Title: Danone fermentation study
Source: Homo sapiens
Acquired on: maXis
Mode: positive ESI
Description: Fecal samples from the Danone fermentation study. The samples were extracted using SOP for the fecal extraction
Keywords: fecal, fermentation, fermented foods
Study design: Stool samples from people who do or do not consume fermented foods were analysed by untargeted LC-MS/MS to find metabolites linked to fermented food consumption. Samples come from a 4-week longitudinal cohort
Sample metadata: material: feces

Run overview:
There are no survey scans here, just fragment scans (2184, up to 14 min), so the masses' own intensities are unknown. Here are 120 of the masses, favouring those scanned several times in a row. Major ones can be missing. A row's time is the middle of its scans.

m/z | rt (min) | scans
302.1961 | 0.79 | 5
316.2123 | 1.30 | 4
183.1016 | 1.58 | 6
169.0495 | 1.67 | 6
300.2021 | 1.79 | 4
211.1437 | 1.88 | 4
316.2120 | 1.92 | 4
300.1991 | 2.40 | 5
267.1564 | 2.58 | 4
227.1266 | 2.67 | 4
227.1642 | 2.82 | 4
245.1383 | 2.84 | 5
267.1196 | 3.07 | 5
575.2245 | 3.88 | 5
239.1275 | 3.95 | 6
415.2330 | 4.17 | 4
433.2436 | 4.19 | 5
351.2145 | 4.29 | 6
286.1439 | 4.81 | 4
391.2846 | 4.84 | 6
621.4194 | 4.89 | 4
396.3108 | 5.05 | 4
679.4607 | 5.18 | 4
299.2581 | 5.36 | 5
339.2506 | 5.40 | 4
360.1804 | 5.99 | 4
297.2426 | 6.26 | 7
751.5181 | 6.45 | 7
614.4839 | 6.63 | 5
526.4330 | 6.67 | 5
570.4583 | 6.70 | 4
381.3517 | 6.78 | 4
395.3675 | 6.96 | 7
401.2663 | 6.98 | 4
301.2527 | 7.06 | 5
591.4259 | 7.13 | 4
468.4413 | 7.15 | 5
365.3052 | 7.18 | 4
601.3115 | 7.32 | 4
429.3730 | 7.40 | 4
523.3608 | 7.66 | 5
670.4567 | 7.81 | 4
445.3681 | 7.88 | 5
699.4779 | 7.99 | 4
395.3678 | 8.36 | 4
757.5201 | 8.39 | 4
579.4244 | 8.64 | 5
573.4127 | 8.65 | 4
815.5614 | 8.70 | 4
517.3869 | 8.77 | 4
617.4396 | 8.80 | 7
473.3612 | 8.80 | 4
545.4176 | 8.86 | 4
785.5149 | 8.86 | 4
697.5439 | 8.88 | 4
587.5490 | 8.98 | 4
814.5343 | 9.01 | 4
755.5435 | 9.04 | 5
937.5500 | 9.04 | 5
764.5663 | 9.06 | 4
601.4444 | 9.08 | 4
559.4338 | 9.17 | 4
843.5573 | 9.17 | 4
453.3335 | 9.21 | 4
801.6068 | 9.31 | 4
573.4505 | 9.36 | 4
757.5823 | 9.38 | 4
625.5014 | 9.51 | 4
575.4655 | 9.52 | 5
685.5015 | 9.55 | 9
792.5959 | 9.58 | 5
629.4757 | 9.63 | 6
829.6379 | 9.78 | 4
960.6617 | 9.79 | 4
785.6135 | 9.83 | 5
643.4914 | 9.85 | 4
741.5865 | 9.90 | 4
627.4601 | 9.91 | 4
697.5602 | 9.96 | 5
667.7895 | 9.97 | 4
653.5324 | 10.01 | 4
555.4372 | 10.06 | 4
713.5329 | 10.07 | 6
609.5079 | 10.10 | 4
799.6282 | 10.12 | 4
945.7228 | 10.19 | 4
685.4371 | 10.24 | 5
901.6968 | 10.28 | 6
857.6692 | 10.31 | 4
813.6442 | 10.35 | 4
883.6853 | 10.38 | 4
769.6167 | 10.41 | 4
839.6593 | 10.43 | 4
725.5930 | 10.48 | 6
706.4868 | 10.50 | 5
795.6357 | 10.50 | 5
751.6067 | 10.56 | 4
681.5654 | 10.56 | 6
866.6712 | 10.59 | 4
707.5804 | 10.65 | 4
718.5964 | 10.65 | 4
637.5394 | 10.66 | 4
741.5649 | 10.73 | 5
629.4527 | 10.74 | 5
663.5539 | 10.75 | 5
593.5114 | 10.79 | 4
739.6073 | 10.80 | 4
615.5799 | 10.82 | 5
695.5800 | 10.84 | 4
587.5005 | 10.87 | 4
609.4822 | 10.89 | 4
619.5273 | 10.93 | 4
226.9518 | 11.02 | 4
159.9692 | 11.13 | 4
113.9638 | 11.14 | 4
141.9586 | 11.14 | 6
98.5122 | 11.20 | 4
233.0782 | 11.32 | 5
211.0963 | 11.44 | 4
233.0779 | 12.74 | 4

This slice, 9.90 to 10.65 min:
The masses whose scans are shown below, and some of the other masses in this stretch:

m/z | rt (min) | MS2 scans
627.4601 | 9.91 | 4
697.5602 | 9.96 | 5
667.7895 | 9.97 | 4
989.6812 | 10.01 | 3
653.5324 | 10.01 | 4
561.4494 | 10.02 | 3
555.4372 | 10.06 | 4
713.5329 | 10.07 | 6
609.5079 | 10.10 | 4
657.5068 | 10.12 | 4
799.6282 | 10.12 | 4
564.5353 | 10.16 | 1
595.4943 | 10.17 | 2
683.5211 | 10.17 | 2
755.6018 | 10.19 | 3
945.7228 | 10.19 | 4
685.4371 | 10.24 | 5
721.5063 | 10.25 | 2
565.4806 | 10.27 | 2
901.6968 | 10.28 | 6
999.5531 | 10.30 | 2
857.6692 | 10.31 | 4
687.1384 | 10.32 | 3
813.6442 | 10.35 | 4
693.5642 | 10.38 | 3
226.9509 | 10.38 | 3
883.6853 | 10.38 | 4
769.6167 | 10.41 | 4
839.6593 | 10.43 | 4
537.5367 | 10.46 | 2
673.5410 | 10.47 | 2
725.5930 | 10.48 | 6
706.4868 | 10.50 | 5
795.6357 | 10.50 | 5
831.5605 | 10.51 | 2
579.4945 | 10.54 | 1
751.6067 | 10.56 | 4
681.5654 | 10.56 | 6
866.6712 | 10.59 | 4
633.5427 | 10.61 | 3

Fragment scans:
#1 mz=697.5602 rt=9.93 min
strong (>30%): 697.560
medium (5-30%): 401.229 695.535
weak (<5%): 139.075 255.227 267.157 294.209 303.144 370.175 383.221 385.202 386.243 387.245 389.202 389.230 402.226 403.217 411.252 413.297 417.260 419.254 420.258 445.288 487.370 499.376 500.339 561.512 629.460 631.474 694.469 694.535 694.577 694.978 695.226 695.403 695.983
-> Ion formula probably C44H74NO5+. The selected precursor is its M+1 isotope peak.

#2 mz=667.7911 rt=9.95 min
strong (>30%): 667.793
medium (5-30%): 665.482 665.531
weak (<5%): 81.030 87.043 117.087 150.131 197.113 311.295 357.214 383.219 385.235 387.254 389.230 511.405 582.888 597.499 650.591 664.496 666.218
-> Reads as inorganic or metal-containing ion. This scan alone may not settle the call. Estimated probability 0.78.

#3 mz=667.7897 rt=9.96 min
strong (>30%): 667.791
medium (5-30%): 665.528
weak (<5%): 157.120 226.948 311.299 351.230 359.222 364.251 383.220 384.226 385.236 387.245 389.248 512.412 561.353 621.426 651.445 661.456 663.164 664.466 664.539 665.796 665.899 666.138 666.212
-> Reads as inorganic or metal-containing ion. This scan alone may not settle the call. Estimated probability 0.78.

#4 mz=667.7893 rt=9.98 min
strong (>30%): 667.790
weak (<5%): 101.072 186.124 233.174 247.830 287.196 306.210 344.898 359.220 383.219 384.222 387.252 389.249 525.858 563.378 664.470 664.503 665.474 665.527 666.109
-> Reads as inorganic or metal-containing ion. This scan alone may not settle the call. Estimated probability 0.75.

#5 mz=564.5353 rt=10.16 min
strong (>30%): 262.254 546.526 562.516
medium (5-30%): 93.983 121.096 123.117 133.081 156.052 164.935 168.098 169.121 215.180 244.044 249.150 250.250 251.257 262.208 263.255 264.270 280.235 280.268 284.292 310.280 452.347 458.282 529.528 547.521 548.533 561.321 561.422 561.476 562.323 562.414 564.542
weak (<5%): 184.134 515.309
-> The ion is C36H70NO3+. This scan alone may not settle the call.

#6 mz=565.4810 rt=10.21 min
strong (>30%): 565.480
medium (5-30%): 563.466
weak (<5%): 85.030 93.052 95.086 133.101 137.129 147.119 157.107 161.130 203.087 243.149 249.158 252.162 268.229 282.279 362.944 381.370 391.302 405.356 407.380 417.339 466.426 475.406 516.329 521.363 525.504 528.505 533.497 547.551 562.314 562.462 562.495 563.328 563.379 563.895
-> By mass alone: 133.101 C10H13+, 95.086 C7H11+.

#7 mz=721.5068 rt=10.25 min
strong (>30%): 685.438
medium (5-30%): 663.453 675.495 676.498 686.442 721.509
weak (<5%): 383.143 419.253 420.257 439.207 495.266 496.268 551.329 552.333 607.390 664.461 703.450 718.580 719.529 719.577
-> Ion formula probably C44H70N2O4P+. This ion alone may not settle the call. Much of the strong signal is not assigned to this ion.

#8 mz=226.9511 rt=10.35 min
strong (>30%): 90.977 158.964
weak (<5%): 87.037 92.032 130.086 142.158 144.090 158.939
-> Reads as salt cluster ion. Estimated probability 0.65.

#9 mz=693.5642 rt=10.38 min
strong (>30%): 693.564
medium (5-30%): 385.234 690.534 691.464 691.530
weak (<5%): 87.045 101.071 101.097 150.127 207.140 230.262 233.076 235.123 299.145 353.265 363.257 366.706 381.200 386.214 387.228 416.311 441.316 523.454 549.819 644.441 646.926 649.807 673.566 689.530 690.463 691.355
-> By mass alone: 101.097 C6H13O+, 101.071 C4H9N2O+.

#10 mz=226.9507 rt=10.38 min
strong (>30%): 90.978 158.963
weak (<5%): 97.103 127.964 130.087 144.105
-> Reads as salt cluster ion. Estimated probability 0.97.

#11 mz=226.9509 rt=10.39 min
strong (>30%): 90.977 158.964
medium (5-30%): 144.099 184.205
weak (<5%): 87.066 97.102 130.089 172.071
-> Reads as salt cluster ion. Estimated probability 0.97.

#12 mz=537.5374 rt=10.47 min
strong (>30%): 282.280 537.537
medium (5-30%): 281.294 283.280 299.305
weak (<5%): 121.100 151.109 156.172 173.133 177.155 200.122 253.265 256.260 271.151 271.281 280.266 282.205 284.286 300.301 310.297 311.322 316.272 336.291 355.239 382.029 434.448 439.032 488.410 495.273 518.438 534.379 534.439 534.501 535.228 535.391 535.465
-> [M+H]+ of C34H68N2O2; a weak lead is N-[2-(hexadecanoylamino)ethyl]hexadecanamide, CCCCCCCCCCCCCCCC(=O)NCCNC(=O)CCCCCCCCCCCCCCC or something close to it. Estimated probability 0.69. Likely class: Fatty Acyls.
Assigned peaks:
  281.294: C18H37N2+
  282.280: C18H36NO+
  537.537: precursor

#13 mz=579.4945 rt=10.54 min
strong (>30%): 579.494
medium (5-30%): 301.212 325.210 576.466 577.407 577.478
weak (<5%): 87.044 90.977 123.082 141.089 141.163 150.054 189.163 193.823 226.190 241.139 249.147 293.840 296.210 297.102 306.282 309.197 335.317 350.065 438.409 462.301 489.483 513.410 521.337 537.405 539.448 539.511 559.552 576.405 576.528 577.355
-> By mass alone: 141.163 C10H21+, 87.044 C4H7O2+.

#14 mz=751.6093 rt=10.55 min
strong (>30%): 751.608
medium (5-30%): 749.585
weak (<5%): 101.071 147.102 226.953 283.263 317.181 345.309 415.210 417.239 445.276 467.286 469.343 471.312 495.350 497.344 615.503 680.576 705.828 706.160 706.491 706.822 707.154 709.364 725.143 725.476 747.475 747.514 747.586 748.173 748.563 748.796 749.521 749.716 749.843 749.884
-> By mass alone: 147.102 C7H15O3+, 101.071 C4H9N2O+.

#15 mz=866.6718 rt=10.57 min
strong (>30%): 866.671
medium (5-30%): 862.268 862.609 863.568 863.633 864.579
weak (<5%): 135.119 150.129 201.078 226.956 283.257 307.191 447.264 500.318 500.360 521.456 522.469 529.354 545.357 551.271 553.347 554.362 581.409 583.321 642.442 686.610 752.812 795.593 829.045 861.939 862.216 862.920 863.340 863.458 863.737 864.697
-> Ion formula probably C48H93NNaO10+. This ion alone may not settle the call.

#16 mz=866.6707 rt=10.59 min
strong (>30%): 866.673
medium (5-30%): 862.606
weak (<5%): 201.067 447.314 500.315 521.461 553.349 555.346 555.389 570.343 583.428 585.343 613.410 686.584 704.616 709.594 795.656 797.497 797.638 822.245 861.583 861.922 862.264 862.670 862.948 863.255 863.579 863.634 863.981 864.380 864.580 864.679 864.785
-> Ion formula probably C48H93NNaO10+. This ion alone may not settle the call.

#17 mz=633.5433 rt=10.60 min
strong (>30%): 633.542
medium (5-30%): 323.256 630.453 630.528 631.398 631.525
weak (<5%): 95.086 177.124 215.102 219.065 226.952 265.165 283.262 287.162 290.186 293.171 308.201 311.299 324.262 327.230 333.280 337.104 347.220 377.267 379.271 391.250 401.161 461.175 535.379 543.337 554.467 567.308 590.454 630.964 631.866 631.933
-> Ion formula probably C38H74NaO5+. This ion alone may not settle the call.

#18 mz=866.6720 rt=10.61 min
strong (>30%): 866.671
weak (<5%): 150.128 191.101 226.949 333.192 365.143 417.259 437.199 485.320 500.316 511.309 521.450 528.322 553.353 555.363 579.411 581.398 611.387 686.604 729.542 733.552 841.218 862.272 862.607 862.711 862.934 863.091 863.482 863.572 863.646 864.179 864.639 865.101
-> Ion formula probably C48H93NNaO10+. This ion alone may not settle the call.

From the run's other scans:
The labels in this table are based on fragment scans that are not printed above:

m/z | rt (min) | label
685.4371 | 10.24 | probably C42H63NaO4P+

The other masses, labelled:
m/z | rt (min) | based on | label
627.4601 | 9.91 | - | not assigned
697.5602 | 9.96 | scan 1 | perhaps an isotope peak of C44H74NO5+, in a PEG-type series, so probably a contaminant
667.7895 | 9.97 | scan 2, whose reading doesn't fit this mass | not assigned
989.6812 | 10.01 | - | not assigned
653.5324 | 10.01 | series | probably a PEG-type polymer or detergent, in a series with steps of C2H4O
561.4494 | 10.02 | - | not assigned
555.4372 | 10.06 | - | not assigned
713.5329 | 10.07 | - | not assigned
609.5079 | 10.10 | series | probably a PEG-type polymer or detergent, in a series with steps of C2H4O
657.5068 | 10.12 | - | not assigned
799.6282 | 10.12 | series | probably a PEG-type polymer or detergent, in a series with steps of C2H4O
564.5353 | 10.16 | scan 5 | probably C36H70NO3+
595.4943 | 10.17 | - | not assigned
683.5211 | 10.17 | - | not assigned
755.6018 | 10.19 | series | probably a PEG-type polymer or detergent, in a series with steps of C2H4O
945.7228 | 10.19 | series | probably a PEG-type polymer or detergent, in a series with steps of C2H4O
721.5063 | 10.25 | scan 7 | tentatively C44H70N2O4P+ (the spectrum may be mixed)
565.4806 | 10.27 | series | probably a PEG-type polymer or detergent, in a series with steps of C2H4O
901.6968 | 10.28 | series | probably a PEG-type polymer or detergent, in a series with steps of C2H4O
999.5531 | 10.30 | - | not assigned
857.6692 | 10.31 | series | probably a PEG-type polymer or detergent, in a series with steps of C2H4O
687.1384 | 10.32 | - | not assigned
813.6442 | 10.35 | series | probably a PEG-type polymer or detergent, in a series with steps of C2H4O
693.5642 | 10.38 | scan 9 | not assigned
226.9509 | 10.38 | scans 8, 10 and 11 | probably a salt cluster ion
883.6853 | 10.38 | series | probably a PEG-type polymer or detergent, in a series with steps of C2H4O
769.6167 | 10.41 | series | probably a PEG-type polymer or detergent, in a series with steps of C2H4O
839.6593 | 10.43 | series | probably a PEG-type polymer or detergent, in a series with steps of C2H4O
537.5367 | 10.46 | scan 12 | tentatively N-[2-(hexadecanoylamino)ethyl]hexadecanamide or an isomer, C34H68N2O2 [M+H]+, usually a lab contaminant
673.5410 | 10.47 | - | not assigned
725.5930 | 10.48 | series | probably a PEG-type polymer or detergent, in a series with steps of C2H4O
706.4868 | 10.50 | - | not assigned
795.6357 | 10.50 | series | probably a PEG-type polymer or detergent, in a series with steps of C2H4O
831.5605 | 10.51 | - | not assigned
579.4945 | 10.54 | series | probably a PEG-type polymer or detergent, in a series with steps of C2H4O
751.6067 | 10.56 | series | probably a PEG-type polymer or detergent, in a series with steps of C2H4O
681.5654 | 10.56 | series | probably a PEG-type polymer or detergent, in a series with steps of C2H4O
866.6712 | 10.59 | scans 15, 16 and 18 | tentatively C48H93NNaO10+
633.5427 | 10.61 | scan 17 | tentatively C38H74NaO5+